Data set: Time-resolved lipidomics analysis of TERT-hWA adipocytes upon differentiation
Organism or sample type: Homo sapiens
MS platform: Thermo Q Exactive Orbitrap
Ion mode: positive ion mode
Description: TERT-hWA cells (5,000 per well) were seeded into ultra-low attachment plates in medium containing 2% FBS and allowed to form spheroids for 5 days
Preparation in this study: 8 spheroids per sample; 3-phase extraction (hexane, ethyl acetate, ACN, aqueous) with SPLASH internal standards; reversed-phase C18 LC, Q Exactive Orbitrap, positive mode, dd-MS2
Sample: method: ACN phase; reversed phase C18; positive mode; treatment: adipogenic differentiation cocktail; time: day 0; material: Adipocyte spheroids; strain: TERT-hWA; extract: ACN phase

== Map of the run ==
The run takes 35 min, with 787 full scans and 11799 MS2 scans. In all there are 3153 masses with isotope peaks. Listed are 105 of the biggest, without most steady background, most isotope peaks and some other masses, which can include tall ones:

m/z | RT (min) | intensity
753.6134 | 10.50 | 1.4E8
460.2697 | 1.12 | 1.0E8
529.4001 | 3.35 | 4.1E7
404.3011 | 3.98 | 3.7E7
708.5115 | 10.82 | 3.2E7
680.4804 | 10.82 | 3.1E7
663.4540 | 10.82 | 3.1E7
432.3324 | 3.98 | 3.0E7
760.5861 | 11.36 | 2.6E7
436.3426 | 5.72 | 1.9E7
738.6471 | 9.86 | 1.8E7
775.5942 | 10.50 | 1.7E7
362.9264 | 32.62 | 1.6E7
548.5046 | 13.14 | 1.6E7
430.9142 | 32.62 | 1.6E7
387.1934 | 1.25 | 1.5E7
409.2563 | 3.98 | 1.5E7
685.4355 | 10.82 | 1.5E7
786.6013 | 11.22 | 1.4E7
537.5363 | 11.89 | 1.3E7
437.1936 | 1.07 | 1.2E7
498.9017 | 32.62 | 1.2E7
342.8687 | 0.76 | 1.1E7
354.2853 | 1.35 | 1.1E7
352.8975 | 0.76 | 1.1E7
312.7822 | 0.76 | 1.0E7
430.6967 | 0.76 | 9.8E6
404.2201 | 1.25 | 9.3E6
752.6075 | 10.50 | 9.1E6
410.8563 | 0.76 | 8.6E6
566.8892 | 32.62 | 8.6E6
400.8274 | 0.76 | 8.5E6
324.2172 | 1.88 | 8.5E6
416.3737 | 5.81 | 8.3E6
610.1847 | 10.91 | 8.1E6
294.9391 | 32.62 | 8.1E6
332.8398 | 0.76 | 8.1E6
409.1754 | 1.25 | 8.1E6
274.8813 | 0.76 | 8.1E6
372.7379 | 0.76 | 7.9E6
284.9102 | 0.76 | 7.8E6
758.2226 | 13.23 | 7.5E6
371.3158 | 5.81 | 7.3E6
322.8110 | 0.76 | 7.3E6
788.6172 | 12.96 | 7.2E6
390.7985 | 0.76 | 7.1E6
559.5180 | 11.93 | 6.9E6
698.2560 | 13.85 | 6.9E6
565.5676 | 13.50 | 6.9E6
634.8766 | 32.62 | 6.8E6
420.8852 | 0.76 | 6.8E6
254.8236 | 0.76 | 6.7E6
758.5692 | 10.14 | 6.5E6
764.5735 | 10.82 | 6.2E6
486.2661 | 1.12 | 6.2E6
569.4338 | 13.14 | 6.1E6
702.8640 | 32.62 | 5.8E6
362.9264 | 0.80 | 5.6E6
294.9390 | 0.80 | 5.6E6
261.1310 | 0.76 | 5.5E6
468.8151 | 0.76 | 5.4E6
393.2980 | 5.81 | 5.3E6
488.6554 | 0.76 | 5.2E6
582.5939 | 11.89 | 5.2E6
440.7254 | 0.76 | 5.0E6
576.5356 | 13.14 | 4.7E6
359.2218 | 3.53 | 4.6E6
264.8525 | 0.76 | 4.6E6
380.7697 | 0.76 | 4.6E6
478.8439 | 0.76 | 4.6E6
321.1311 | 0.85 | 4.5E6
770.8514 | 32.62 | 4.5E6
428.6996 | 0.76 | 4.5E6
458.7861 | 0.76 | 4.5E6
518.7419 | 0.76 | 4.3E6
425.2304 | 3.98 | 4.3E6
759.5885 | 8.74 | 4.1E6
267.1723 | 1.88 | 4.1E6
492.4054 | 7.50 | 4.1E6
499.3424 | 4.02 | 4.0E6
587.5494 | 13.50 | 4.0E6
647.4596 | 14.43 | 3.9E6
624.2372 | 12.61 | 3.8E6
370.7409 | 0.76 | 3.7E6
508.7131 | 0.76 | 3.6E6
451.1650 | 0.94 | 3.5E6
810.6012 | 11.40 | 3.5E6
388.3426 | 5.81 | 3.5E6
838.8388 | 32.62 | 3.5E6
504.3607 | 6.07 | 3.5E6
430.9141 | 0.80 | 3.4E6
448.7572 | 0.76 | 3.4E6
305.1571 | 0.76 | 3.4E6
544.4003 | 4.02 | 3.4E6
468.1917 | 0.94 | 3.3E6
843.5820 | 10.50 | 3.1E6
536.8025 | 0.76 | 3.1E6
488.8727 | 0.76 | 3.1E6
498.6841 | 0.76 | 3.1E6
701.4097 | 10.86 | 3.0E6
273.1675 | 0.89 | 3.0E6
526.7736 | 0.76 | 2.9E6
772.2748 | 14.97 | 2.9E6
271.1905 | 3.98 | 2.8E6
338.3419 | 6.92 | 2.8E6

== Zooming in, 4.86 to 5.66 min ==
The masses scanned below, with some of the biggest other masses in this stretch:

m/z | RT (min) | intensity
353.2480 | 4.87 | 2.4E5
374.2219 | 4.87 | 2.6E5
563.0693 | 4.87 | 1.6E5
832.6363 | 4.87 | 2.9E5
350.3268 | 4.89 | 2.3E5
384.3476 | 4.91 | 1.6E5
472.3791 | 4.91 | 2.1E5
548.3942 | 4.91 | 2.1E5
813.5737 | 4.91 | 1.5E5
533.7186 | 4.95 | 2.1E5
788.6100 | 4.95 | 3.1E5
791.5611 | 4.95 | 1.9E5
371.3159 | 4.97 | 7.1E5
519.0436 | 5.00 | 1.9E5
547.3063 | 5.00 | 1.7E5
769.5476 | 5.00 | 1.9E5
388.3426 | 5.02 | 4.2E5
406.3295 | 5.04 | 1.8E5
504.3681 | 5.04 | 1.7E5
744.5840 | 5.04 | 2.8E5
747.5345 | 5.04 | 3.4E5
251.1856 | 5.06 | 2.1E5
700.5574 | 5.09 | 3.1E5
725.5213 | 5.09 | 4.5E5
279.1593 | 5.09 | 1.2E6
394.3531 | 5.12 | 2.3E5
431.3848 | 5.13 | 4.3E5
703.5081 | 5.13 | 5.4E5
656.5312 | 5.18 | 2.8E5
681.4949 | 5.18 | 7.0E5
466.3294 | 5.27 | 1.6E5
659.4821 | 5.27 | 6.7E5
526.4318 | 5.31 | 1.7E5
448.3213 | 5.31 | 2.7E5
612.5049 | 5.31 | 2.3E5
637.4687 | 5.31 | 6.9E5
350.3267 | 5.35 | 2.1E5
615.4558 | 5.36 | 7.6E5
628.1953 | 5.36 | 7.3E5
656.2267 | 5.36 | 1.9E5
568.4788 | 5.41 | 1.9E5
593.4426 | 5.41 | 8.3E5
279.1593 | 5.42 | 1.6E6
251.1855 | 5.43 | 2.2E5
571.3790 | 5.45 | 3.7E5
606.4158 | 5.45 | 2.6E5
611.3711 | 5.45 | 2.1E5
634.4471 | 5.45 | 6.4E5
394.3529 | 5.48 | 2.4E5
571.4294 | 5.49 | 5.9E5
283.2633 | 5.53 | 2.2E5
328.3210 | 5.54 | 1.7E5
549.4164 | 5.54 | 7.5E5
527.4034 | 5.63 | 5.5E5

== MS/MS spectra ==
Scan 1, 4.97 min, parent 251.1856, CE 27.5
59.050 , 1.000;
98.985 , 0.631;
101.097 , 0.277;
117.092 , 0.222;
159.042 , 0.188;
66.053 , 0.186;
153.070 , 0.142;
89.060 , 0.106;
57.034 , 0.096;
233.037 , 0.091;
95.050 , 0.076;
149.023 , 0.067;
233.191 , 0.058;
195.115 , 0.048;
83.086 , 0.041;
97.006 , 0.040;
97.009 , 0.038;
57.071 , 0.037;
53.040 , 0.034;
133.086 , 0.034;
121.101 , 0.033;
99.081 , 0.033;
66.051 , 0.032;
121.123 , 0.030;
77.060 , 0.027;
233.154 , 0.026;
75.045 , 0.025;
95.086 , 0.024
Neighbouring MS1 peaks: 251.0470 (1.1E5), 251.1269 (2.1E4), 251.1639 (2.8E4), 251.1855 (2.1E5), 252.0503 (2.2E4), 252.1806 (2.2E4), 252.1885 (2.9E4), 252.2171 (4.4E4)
Ion C12H27O5+, likely [M+H]+ of C12H26O5; structure open. (p = 0.97). Likely class: Organooxygen compounds.
Ranked candidates for C12H26O5 [M+H]+: Tetrapropylene glycol, CC(O)COC(C)COC(C)COC(C)CO (0.31) | 1-[2-[2-(2-hydroxypropoxy)propoxy]propoxy]propan-2-ol, CC(O)COCC(C)OCC(C)OCC(C)O (0.06) | 3-[3-[3-(3-hydroxypropoxy)propoxy]propoxy]propan-1-ol, OCCCOCCCOCCCOCCCO (0.05) | CC(O)COC(C)COCC(C)OCC(C)O (0.03) | other (0.55)
Annotated peaks: 117.092 C6H13O2+ | 101.097 C6H13O+ | 95.050 C6H7O+ | 89.060 C4H9O2+ | 83.086 C6H11+ | 59.050 C3H7O+ | 57.034 C3H5O+

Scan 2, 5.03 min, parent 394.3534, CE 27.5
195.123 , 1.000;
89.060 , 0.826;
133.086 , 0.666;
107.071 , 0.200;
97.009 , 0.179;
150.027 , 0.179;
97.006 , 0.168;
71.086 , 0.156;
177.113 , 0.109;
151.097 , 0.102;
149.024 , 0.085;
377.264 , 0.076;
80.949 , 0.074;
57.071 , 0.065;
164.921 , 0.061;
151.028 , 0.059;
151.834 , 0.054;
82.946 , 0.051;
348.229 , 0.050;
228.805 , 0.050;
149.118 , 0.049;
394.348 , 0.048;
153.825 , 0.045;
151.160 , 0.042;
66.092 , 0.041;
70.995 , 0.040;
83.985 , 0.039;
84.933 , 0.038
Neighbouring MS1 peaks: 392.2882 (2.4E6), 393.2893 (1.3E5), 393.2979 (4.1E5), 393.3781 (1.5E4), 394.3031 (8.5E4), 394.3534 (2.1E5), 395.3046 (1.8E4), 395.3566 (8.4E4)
Ion C21H48NO5+, likely [M+NH4]+ of C21H44O5; structure open. (p = 0.94). Likely class: Organooxygen compounds.
Ranked candidates for C21H44O5 [M+NH4]+: 2-[2-[2-(2-tridecoxyethoxy)ethoxy]ethoxy]ethanol, CCCCCCCCCCCCCOCCOCCOCCOCCO (0.13) | 2-[2-[2-(2-tridecan-7-yloxyethoxy)ethoxy]ethoxy]ethanol, CCCCCCC(CCCCCC)OCCOCCOCCOCCO (0.06) | CCCCCCCCCCCC(C)OCCOCCOCCOCCO (in silico) (0.04) | other (0.77)
Annotated peaks: 195.123 C8H19O5+ | 151.097 C6H15O4+ | 149.118 C7H17O3+ | 107.071 C4H11O3+ | 71.086 C5H11+ | 57.071 C4H9+

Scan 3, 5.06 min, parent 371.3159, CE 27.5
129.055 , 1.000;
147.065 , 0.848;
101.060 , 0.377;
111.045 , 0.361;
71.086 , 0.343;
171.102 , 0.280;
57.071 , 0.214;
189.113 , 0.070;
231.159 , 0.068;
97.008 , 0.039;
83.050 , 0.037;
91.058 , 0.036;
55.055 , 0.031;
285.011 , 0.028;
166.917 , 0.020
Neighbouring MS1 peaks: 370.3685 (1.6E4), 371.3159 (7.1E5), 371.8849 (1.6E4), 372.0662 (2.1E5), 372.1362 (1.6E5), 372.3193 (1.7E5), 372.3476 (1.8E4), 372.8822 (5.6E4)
C22H42O4, [M+H]+: Di(2-ethylhexyl) adipate or an isomer (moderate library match). CCCCC(CC)COC(=O)CCCCC(=O)OCC(CC)CCCC. Belongs to Lipids and lipid-like molecules / Fatty Acyls.
Annotated peaks: 147.065 C6H11O4+ | 129.055 C6H9O3+ | 111.045 C6H7O2+ | 101.060 C5H9O2+ | 71.086 C5H11+ | 57.071 C4H9+ | 55.055 C4H7+

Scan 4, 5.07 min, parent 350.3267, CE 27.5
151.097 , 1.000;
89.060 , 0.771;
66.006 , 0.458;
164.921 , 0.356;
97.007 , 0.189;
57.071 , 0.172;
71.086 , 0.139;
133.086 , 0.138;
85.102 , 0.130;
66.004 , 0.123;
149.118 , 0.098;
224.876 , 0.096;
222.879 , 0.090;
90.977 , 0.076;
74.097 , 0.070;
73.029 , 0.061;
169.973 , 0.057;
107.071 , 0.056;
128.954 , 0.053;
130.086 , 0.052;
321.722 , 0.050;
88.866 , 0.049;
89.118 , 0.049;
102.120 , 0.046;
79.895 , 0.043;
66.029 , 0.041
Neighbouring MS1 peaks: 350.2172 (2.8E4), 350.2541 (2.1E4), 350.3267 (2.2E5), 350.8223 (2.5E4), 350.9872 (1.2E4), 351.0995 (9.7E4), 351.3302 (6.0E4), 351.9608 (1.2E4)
Ion C19H44NO4+, likely [M+NH4]+ of C19H40O4; structure open. (p = 0.91). Likely class: Organooxygen compounds.
Ranked candidates for C19H40O4 [M+NH4]+: 2-[2-(2-tridecoxyethoxy)ethoxy]ethanol, CCCCCCCCCCCCCOCCOCCOCCO (0.49) | 2-[2-(2-tridecan-2-yloxyethoxy)ethoxy]ethanol, CCCCCCCCCCCC(C)OCCOCCOCCO (0.05) | other (0.46)
Annotated peaks: 151.097 C6H15O4+ | 149.118 C7H17O3+ | 107.071 C4H11O3+ | 85.102 C6H13+ | 73.029 C3H5O2+ | 71.086 C5H11+ | 57.071 C4H9+

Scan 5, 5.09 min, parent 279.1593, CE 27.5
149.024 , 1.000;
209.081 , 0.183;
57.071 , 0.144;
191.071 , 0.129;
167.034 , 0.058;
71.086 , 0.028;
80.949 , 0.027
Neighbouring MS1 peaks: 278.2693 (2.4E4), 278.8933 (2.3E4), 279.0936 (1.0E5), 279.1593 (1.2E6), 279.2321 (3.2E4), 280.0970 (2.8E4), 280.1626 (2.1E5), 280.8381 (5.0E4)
Ion C16H23O4+, likely [M+H]+ of C16H22O4; structure open. (p = 0.96). Likely class: Benzene and substituted derivatives.
Ranked candidates for C16H22O4 [M+H]+: 2-O-pentan-2-yl 1-O-propyl benzene-1,2-dicarboxylate, CCCOC(=O)c1ccccc1C(=O)OC(C)CCC (0.06) | Dibutyl phthalate, CCCCOC(=O)c1ccccc1C(=O)OCCCC (0.04) | Diisobutyl phthalate, CC(C)COC(=O)c1ccccc1C(=O)OCC(C)C (0.03) | other (0.87)
Annotated peaks: 209.081 C11H13O4+ loss of C5H10 | 191.071 C11H11O3+ loss of C5H12O | 167.034 C8H7O4+ | 149.024 C8H5O3+ | 57.071 C4H9+

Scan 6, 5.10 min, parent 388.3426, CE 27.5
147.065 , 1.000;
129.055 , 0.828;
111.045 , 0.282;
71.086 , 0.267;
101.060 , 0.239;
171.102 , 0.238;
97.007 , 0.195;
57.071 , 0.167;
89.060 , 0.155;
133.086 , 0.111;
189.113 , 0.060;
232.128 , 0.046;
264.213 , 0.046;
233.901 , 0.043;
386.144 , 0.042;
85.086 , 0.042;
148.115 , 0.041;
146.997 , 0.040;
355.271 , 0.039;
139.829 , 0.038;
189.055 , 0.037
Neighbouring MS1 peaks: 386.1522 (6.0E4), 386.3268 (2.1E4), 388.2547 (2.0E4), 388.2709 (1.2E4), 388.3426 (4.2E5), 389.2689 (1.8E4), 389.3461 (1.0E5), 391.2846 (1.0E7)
[M+NH4]+ of C22H42O4: Di(2-ethylhexyl) adipate, CCCCC(CC)COC(=O)CCCCC(=O)OCC(CC)CCCC. (p = 0.91). Likely class: Fatty Acyls.
Ranked candidates for C22H42O4 [M+NH4]+: Di(2-ethylhexyl) adipate, CCCCC(CC)COC(=O)CCCCC(=O)OCC(CC)CCCC (0.91) | other (0.09)
Annotated peaks: 189.113 C9H17O4+ | 171.102 C9H15O3+ | 147.065 C6H11O4+ | 129.055 C6H9O3+ | 111.045 C6H7O2+ | 101.060 C5H9O2+ | 71.086 C5H11+ | 57.071 C4H9+

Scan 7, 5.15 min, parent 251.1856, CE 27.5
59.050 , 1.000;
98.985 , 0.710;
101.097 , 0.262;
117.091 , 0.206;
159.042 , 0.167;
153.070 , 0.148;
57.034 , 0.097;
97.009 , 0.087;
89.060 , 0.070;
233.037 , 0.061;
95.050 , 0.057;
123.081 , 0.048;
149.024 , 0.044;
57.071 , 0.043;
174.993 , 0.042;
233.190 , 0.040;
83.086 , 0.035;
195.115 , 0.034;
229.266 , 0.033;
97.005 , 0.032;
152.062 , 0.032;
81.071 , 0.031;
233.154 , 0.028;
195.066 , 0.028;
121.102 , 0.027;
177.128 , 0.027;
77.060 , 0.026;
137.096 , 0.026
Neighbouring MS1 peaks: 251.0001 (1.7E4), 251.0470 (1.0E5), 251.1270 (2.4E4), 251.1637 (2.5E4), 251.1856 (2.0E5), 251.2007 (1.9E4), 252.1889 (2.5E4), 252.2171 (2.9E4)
Ion C12H27O5+, likely [M+H]+ of C12H26O5; structure open. (p = 0.97). Likely class: Organooxygen compounds.
Ranked candidates for C12H26O5 [M+H]+: Tetrapropylene glycol, CC(O)COC(C)COC(C)COC(C)CO (0.31) | 1-[2-[2-(2-hydroxypropoxy)propoxy]propoxy]propan-2-ol, CC(O)COCC(C)OCC(C)OCC(C)O (0.06) | 3-[3-[3-(3-hydroxypropoxy)propoxy]propoxy]propan-1-ol, OCCCOCCCOCCCOCCCO (0.05) | CC(O)COC(C)COCC(C)OCC(C)O (0.03) | other (0.55)
Annotated peaks: 123.081 C8H11O+ | 117.091 C6H13O2+ | 101.097 C6H13O+ | 95.050 C6H7O+ | 89.060 C4H9O2+ | 59.050 C3H7O+ | 57.071 C4H9+ | 57.034 C3H5O+

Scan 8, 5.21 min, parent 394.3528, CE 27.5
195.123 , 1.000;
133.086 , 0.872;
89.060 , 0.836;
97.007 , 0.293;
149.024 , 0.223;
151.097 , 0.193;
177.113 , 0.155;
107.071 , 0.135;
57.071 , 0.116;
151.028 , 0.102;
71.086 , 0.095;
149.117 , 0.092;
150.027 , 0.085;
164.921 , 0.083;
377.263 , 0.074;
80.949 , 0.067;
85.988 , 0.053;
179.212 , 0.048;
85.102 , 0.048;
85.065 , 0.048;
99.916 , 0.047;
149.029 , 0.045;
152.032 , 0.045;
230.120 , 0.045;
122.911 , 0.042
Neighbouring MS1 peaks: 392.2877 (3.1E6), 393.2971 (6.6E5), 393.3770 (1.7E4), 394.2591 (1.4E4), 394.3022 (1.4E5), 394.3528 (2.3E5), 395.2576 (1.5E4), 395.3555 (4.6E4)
Ion C21H48NO5+, likely [M+NH4]+ of C21H44O5; structure open. (p = 0.94). Likely class: Organooxygen compounds.
Ranked candidates for C21H44O5 [M+NH4]+: 2-[2-[2-(2-tridecoxyethoxy)ethoxy]ethoxy]ethanol, CCCCCCCCCCCCCOCCOCCOCCOCCO (0.13) | 2-[2-[2-(2-tridecan-7-yloxyethoxy)ethoxy]ethoxy]ethanol, CCCCCCC(CCCCCC)OCCOCCOCCOCCO (0.06) | CCCCCCCCCCCC(C)OCCOCCOCCOCCO (in silico) (0.04) | other (0.77)
Annotated peaks: 195.123 C8H19O5+ | 151.097 C6H15O4+ | 149.117 C7H17O3+ | 107.071 C4H11O3+ | 85.102 C6H13+ | 85.065 C5H9O+ | 71.086 C5H11+ | 57.071 C4H9+

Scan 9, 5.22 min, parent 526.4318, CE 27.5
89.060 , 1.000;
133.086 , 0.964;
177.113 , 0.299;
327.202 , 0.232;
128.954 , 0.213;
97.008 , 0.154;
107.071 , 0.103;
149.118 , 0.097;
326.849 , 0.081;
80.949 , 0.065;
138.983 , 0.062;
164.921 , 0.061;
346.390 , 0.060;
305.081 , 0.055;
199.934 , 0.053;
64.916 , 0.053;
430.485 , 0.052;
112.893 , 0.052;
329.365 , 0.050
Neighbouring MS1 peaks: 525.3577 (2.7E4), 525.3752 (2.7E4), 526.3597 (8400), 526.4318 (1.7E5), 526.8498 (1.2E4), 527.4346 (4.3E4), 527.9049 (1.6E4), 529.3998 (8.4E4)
Ion C27H60NO8+, likely [M+NH4]+ of C27H56O8; structure open. (p = 0.91). Likely class: Organooxygen compounds.
Ranked candidates for C27H56O8 [M+NH4]+: CCCCCCCCCCCCCOCCOCCOCCOCCOCCOCCOCCO (0.27) | CC(C)CCCCCCCCCCOCCOCCOCCOCCOCCOCCOCCO (0.07) | CCCCCCCCCCCC(C)OCCOCCOCCOCCOCCOCCOCCO (in silico) (0.04) | other (0.62)
Annotated peaks: 327.202 C14H31O8+ | 149.118 C7H17O3+ | 107.071 C4H11O3+

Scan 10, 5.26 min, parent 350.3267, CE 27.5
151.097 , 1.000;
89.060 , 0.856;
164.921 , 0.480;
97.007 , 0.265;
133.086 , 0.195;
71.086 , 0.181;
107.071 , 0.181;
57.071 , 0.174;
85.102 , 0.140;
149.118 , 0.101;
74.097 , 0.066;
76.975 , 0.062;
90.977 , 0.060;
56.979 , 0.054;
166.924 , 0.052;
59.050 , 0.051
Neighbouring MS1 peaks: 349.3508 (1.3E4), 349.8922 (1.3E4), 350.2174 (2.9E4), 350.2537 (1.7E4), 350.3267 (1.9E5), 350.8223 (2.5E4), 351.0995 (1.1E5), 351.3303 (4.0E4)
Ion C19H44NO4+, likely [M+NH4]+ of C19H40O4; structure open. (p = 0.93). Likely class: Organooxygen compounds.
Ranked candidates for C19H40O4 [M+NH4]+: 2-[2-(2-tridecoxyethoxy)ethoxy]ethanol, CCCCCCCCCCCCCOCCOCCOCCO (0.49) | 2-[2-(2-tridecan-2-yloxyethoxy)ethoxy]ethanol, CCCCCCCCCCCC(C)OCCOCCOCCO (0.05) | other (0.46)
Annotated peaks: 151.097 C6H15O4+ | 149.118 C7H17O3+ | 107.071 C4H11O3+ | 85.102 C6H13+ | 71.086 C5H11+ | 59.050 C3H7O+ | 57.071 C4H9+

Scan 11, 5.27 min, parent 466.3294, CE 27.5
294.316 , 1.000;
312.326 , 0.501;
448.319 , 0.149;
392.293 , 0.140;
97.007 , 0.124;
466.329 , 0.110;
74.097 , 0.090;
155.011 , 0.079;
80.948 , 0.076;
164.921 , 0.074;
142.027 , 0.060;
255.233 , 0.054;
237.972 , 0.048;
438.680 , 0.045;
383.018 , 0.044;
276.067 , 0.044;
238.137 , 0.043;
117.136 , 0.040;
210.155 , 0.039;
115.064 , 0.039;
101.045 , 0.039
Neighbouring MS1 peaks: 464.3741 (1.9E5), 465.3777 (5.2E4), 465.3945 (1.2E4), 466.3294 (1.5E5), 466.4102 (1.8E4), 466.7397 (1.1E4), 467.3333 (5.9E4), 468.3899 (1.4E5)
Ion C23H49NO6P+, likely [M+H]+ of C23H48NO6P; structure open. (p = 0.93). Likely class: Glycerophospholipids.
Annotated peaks: 466.329 C23H49NO6P+ precursor | 448.319 C23H47NO5P+ loss of H2O | 392.293 C20H43NO4P+ loss of C3H6O2 | 312.326 C20H42NO+ | 294.316 C20H40N+ | 255.233 C16H31O2+ | 155.011 C3H8O5P+ | 142.027 C2H9NO4P+ | 74.097 C4H12N+

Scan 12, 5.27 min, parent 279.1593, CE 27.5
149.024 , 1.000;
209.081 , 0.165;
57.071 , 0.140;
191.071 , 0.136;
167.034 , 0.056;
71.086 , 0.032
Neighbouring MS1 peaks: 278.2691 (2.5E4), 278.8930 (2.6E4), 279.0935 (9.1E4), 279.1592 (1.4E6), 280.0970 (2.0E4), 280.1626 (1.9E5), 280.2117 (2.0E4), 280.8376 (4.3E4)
Ion C16H23O4+, likely [M+H]+ of C16H22O4; structure open. (p = 0.96). Likely class: Benzene and substituted derivatives.
Ranked candidates for C16H22O4 [M+H]+: 2-O-pentan-2-yl 1-O-propyl benzene-1,2-dicarboxylate, CCCOC(=O)c1ccccc1C(=O)OC(C)CCC (0.06) | Dibutyl phthalate, CCCCOC(=O)c1ccccc1C(=O)OCCCC (0.04) | Diisobutyl phthalate, CC(C)COC(=O)c1ccccc1C(=O)OCC(C)C (0.03) | other (0.87)
Annotated peaks: 209.081 C11H13O4+ loss of C5H10 | 191.071 C11H11O3+ loss of C5H12O | 167.034 C8H7O4+ | 149.024 C8H5O3+ | 57.071 C4H9+

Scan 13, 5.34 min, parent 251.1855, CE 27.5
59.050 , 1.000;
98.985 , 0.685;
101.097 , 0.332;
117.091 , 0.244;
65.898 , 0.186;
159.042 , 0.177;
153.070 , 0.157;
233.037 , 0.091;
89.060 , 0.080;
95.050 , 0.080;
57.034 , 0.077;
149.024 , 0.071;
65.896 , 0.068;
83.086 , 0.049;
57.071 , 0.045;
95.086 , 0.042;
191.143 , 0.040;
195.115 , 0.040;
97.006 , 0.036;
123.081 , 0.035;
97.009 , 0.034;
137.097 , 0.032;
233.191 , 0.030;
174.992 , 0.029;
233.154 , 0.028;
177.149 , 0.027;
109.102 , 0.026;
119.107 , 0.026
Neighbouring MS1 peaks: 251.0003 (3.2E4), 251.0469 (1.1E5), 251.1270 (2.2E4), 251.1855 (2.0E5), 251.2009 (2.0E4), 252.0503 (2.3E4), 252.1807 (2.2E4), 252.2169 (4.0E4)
Ion C12H27O5+, likely [M+H]+ of C12H26O5; structure open. (p = 0.97). Likely class: Organooxygen compounds.
Ranked candidates for C12H26O5 [M+H]+: Tetrapropylene glycol, CC(O)COC(C)COC(C)COC(C)CO (0.31) | 1-[2-[2-(2-hydroxypropoxy)propoxy]propoxy]propan-2-ol, CC(O)COCC(C)OCC(C)OCC(C)O (0.06) | 3-[3-[3-(3-hydroxypropoxy)propoxy]propoxy]propan-1-ol, OCCCOCCCOCCCOCCCO (0.05) | CC(O)COC(C)COCC(C)OCC(C)O (0.03) | other (0.55)
Annotated peaks: 117.091 C6H13O2+ | 101.097 C6H13O+ | 95.086 C7H11+ | 95.050 C6H7O+ | 89.060 C4H9O2+ | 83.086 C6H11+ | 59.050 C3H7O+ | 57.071 C4H9+ | 57.034 C3H5O+

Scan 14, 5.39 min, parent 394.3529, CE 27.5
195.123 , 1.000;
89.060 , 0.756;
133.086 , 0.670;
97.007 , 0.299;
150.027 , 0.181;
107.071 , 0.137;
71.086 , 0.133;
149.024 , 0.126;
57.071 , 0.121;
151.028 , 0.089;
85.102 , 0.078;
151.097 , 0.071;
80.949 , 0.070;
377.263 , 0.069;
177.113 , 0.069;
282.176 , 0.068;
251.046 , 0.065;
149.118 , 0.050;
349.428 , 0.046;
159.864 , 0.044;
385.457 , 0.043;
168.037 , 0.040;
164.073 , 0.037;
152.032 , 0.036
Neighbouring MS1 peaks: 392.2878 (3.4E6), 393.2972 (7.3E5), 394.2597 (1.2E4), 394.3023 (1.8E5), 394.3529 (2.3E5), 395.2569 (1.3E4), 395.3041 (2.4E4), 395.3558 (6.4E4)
Ion C21H48NO5+, likely [M+NH4]+ of C21H44O5; structure open. (p = 0.94). Likely class: Organooxygen compounds.
Ranked candidates for C21H44O5 [M+NH4]+: 2-[2-[2-(2-tridecoxyethoxy)ethoxy]ethoxy]ethanol, CCCCCCCCCCCCCOCCOCCOCCOCCO (0.13) | 2-[2-[2-(2-tridecan-7-yloxyethoxy)ethoxy]ethoxy]ethanol, CCCCCCC(CCCCCC)OCCOCCOCCOCCO (0.06) | CCCCCCCCCCCC(C)OCCOCCOCCOCCO (in silico) (0.04) | other (0.77)
Annotated peaks: 195.123 C8H19O5+ | 151.097 C6H15O4+ | 149.118 C7H17O3+ | 107.071 C4H11O3+ | 85.102 C6H13+ | 71.086 C5H11+ | 57.071 C4H9+

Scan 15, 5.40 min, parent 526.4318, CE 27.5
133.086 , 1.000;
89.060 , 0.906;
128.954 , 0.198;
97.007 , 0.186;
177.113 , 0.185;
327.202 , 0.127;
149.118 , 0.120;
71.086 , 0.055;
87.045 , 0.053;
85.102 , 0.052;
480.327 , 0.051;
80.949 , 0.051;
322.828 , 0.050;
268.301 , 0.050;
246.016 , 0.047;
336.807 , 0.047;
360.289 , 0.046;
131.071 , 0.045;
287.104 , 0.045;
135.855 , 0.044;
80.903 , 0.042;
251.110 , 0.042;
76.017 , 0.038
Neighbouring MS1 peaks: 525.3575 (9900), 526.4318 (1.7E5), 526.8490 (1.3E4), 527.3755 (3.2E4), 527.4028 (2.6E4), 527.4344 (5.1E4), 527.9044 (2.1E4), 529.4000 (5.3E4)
Ion C27H60NO8+, likely [M+NH4]+ of C27H56O8; structure open. (p = 0.90). Likely class: Organooxygen compounds.
Ranked candidates for C27H56O8 [M+NH4]+: CCCCCCCCCCCCCOCCOCCOCCOCCOCCOCCOCCO (0.27) | CC(C)CCCCCCCCCCOCCOCCOCCOCCOCCOCCOCCO (0.07) | CCCCCCCCCCCC(C)OCCOCCOCCOCCOCCOCCOCCO (in silico) (0.04) | other (0.62)
Annotated peaks: 327.202 C14H31O8+ | 268.301 C18H38N+ | 149.118 C7H17O3+ | 131.071 C6H11O3+ | 87.045 C4H7O2+ | 85.102 C6H13+ | 71.086 C5H11+

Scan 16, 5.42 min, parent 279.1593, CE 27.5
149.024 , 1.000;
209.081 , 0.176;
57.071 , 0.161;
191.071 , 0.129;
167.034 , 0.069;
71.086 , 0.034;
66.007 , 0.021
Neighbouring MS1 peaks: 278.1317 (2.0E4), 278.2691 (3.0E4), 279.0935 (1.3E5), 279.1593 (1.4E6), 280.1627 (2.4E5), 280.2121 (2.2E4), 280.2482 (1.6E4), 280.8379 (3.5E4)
Ion C16H23O4+, likely [M+H]+ of C16H22O4; structure open. (p = 0.96). Likely class: Benzene and substituted derivatives.
Ranked candidates for C16H22O4 [M+H]+: 2-O-pentan-2-yl 1-O-propyl benzene-1,2-dicarboxylate, CCCOC(=O)c1ccccc1C(=O)OC(C)CCC (0.06) | Dibutyl phthalate, CCCCOC(=O)c1ccccc1C(=O)OCCCC (0.04) | Diisobutyl phthalate, CC(C)COC(=O)c1ccccc1C(=O)OCC(C)C (0.03) | other (0.87)
Annotated peaks: 209.081 C11H13O4+ loss of C5H10 | 191.071 C11H11O3+ loss of C5H12O | 167.034 C8H7O4+ | 149.024 C8H5O3+ | 57.071 C4H9+

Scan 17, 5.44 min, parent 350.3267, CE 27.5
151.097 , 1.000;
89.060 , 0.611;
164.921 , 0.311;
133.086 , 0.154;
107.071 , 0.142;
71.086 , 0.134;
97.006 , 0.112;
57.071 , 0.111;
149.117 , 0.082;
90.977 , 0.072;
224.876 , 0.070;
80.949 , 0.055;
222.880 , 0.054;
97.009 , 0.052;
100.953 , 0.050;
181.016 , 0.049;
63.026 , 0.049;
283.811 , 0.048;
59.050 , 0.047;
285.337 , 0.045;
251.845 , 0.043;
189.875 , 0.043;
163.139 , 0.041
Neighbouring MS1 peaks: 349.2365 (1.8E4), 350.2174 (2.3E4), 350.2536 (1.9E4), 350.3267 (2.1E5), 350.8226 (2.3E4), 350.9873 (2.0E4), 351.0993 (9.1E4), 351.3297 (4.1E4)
Ion C19H44NO4+, likely [M+NH4]+ of C19H40O4; structure open. (p = 0.92). Likely class: Organooxygen compounds.
Ranked candidates for C19H40O4 [M+NH4]+: 2-[2-(2-tridecoxyethoxy)ethoxy]ethanol, CCCCCCCCCCCCCOCCOCCOCCO (0.49) | 2-[2-(2-tridecan-2-yloxyethoxy)ethoxy]ethanol, CCCCCCCCCCCC(C)OCCOCCOCCO (0.05) | other (0.46)
Annotated peaks: 151.097 C6H15O4+ | 149.117 C7H17O3+ | 107.071 C4H11O3+ | 71.086 C5H11+ | 59.050 C3H7O+ | 57.071 C4H9+

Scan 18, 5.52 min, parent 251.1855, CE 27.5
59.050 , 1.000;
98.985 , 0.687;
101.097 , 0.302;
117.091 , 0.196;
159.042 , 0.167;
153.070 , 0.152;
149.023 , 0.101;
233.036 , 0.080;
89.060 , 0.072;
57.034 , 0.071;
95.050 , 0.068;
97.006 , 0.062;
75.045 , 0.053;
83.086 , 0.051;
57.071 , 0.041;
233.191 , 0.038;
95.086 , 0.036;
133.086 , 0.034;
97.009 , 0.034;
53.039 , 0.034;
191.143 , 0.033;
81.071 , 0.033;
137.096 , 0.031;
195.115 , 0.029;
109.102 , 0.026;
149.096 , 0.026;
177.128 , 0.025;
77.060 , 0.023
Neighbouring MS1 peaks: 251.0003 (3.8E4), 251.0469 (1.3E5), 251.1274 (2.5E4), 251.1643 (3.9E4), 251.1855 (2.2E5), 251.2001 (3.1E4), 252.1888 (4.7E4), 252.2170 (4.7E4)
Ion C12H27O5+, likely [M+H]+ of C12H26O5; structure open. (p = 0.98). Likely class: Organooxygen compounds.
Ranked candidates for C12H26O5 [M+H]+: Tetrapropylene glycol, CC(O)COC(C)COC(C)COC(C)CO (0.31) | 1-[2-[2-(2-hydroxypropoxy)propoxy]propoxy]propan-2-ol, CC(O)COCC(C)OCC(C)OCC(C)O (0.06) | 3-[3-[3-(3-hydroxypropoxy)propoxy]propoxy]propan-1-ol, OCCCOCCCOCCCOCCCO (0.05) | CC(O)COC(C)COCC(C)OCC(C)O (0.03) | other (0.55)
Annotated peaks: 117.091 C6H13O2+ | 101.097 C6H13O+ | 95.050 C6H7O+ | 89.060 C4H9O2+ | 83.086 C6H11+ | 75.045 C3H7O2+ | 59.050 C3H7O+ | 57.071 C4H9+ | 57.034 C3H5O+

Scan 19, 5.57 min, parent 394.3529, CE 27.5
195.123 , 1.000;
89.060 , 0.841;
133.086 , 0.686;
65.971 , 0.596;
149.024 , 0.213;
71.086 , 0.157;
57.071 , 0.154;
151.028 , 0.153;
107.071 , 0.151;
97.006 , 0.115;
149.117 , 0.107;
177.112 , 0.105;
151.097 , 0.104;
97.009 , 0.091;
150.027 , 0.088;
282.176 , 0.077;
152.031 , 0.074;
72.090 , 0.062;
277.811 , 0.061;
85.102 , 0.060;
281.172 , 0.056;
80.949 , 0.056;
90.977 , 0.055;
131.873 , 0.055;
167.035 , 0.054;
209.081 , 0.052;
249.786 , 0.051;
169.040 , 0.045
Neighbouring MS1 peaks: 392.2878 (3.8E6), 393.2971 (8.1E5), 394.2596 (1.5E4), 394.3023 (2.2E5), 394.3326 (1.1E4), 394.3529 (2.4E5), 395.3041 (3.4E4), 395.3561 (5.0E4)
Ion C21H48NO5+, likely [M+NH4]+ of C21H44O5; structure open. (p = 0.91). Likely class: Organooxygen compounds.
Ranked candidates for C21H44O5 [M+NH4]+: 2-[2-[2-(2-tridecoxyethoxy)ethoxy]ethoxy]ethanol, CCCCCCCCCCCCCOCCOCCOCCOCCO (0.13) | 2-[2-[2-(2-tridecan-7-yloxyethoxy)ethoxy]ethoxy]ethanol, CCCCCCC(CCCCCC)OCCOCCOCCOCCO (0.06) | CCCCCCCCCCCC(C)OCCOCCOCCOCCO (in silico) (0.04) | other (0.77)
Annotated peaks: 195.123 C8H19O5+ | 151.097 C6H15O4+ | 149.117 C7H17O3+ | 107.071 C4H11O3+ | 85.102 C6H13+ | 71.086 C5H11+ | 57.071 C4H9+

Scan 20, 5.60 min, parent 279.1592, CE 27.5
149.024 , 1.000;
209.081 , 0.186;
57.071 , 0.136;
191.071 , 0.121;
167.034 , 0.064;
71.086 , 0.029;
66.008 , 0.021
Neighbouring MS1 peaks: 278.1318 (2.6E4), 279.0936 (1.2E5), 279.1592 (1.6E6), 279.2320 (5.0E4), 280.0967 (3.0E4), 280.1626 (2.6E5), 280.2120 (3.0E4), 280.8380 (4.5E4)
Ion C16H23O4+, likely [M+H]+ of C16H22O4; structure open. (p = 0.96). Likely class: Benzene and substituted derivatives.
Ranked candidates for C16H22O4 [M+H]+: 2-O-pentan-2-yl 1-O-propyl benzene-1,2-dicarboxylate, CCCOC(=O)c1ccccc1C(=O)OC(C)CCC (0.06) | Dibutyl phthalate, CCCCOC(=O)c1ccccc1C(=O)OCCCC (0.04) | Diisobutyl phthalate, CC(C)COC(=O)c1ccccc1C(=O)OCC(C)C (0.03) | other (0.87)
Annotated peaks: 209.081 C11H13O4+ loss of C5H10 | 191.071 C11H11O3+ loss of C5H12O | 167.034 C8H7O4+ | 149.024 C8H5O3+ | 57.071 C4H9+

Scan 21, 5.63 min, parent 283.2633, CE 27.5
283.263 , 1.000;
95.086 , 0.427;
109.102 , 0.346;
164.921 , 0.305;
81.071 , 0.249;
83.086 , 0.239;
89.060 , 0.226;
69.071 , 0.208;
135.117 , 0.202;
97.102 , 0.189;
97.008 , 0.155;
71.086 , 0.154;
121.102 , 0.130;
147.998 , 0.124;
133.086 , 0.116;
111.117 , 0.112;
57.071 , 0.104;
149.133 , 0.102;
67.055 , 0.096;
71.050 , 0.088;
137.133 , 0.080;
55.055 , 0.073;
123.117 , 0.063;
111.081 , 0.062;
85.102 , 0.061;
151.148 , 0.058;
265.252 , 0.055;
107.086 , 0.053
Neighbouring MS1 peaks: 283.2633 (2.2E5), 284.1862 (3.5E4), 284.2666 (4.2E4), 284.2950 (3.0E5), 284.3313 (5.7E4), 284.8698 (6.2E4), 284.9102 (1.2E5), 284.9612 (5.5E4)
Ion C18H35O2+, likely [M+H]+ of C18H34O2; structure open. (p = 0.92).
Annotated peaks: 283.263 C18H35O2+ precursor | 151.148 C11H19+ | 149.133 C11H17+ | 137.133 C10H17+ | 135.117 C10H15+ | 123.117 C9H15+ | 121.102 C9H13+ | 111.117 C8H15+ | 111.081 C7H11O+ | 109.102 C8H13+ | 107.086 C8H11+ | 97.102 C7H13+ | 95.086 C7H11+ | 85.102 C6H13+ | 83.086 C6H11+ | 81.071 C6H9+ | 71.086 C5H11+ | 71.050 C4H7O+ | 69.071 C5H9+ | 67.055 C5H7+ | 57.071 C4H9+ | 55.055 C4H7+

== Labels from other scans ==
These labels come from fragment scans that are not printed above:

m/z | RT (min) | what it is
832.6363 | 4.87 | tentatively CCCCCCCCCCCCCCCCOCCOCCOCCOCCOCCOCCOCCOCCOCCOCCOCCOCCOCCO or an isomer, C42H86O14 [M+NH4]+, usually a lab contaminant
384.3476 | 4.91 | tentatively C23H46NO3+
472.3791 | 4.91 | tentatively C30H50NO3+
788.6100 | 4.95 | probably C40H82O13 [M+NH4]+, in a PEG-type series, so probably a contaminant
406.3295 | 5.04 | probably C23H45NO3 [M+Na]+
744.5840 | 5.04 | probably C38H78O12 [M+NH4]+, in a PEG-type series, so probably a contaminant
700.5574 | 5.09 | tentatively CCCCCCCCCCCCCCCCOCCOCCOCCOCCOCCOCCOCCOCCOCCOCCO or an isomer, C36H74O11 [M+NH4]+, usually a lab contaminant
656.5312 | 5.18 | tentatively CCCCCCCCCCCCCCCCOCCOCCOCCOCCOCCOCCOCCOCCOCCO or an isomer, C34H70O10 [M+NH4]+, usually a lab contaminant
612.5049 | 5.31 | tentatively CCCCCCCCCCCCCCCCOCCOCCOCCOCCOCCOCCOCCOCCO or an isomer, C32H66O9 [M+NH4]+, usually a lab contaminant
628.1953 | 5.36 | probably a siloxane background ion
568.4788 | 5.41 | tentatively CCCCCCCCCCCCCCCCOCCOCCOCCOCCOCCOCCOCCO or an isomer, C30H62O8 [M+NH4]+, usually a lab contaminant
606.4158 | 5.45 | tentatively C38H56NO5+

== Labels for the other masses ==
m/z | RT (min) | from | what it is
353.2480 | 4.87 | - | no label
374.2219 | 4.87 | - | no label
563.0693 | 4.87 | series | likely an ethoxylated polymer, one of a series 44.026 Da apart in neutral mass
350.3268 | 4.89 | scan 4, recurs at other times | probably C19H40O4 [M+NH4]+ (perhaps background, or a peak's tail)
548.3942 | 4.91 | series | likely an ethoxylated polymer, one of a series 44.026 Da apart in neutral mass
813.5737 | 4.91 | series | likely an ethoxylated polymer, one of a series 44.026 Da apart in neutral mass
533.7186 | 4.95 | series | likely an ethoxylated polymer, one of a series 44.026 Da apart in neutral mass
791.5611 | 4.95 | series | likely an ethoxylated polymer, one of a series 44.026 Da apart in neutral mass
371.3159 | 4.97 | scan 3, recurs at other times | tentatively Di(2-ethylhexyl) adipate or an isomer, C22H42O4 [M+H]+, usually a lab contaminant (perhaps background, or a peak's tail)
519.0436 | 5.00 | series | likely an ethoxylated polymer, one of a series 44.026 Da apart in neutral mass
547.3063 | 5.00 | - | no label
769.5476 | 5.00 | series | likely an ethoxylated polymer, one of a series 44.026 Da apart in neutral mass
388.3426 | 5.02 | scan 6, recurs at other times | Di(2-ethylhexyl) adipate, C22H42O4 [M+NH4]+, usually a lab contaminant (perhaps background, or a peak's tail)
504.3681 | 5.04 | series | likely an ethoxylated polymer, one of a series 44.026 Da apart in neutral mass
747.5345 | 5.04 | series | likely an ethoxylated polymer, one of a series 44.026 Da apart in neutral mass
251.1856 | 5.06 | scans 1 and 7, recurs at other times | probably C12H26O5 [M+H]+ (perhaps background, or a peak's tail)
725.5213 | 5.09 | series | likely an ethoxylated polymer, one of a series 44.026 Da apart in neutral mass
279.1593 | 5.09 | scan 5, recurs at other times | probably C16H22O4 [M+H]+ (perhaps background, or a peak's tail)
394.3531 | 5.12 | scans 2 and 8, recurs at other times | probably C21H44O5 [M+NH4]+ (perhaps background, or a peak's tail)
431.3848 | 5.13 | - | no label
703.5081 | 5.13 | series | likely an ethoxylated polymer, one of a series 44.026 Da apart in neutral mass
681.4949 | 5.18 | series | likely an ethoxylated polymer, one of a series 44.026 Da apart in neutral mass
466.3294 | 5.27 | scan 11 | probably C23H48NO6P [M+H]+
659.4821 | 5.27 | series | likely an ethoxylated polymer, one of a series 44.026 Da apart in neutral mass
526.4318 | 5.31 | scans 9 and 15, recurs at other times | probably C27H56O8 [M+NH4]+ (perhaps background, or a peak's tail)
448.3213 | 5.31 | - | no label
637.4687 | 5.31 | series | likely an ethoxylated polymer, one of a series 44.026 Da apart in neutral mass
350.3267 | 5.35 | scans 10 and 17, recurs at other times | probably C19H40O4 [M+NH4]+ (perhaps background, or a peak's tail)
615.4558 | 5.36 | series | likely an ethoxylated polymer, one of a series 44.026 Da apart in neutral mass
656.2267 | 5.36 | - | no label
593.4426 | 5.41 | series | likely an ethoxylated polymer, one of a series 44.026 Da apart in neutral mass
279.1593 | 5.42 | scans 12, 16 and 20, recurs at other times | probably C16H22O4 [M+H]+ (perhaps background, or a peak's tail)
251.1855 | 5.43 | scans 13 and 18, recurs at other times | probably C12H26O5 [M+H]+ (perhaps background, or a peak's tail)
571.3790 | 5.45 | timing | probably [M+H-H2O]+ of the molecule that gives 606.4158 (tentatively C38H52O5)
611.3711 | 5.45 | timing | probably [M+Na]+ of the molecule that gives 606.4158 (tentatively C38H52O5)
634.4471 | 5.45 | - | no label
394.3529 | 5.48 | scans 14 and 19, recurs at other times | probably C21H44O5 [M+NH4]+ (perhaps background, or a peak's tail)
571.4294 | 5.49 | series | likely an ethoxylated polymer, one of a series 44.026 Da apart in neutral mass
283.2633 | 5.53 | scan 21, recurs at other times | probably C18H34O2 [M+H]+ (perhaps background, or a peak's tail)
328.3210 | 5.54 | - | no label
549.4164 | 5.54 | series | likely an ethoxylated polymer, one of a series 44.026 Da apart in neutral mass
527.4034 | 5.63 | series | likely an ethoxylated polymer, one of a series 44.026 Da apart in neutral mass

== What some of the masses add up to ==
- At 5.45 min, 3 masses probably come from one molecule, C38H52O5: 606.4158 [M+NH4]+, 611.3711 [M+Na]+ and 571.3790 [M+H-H2O]+.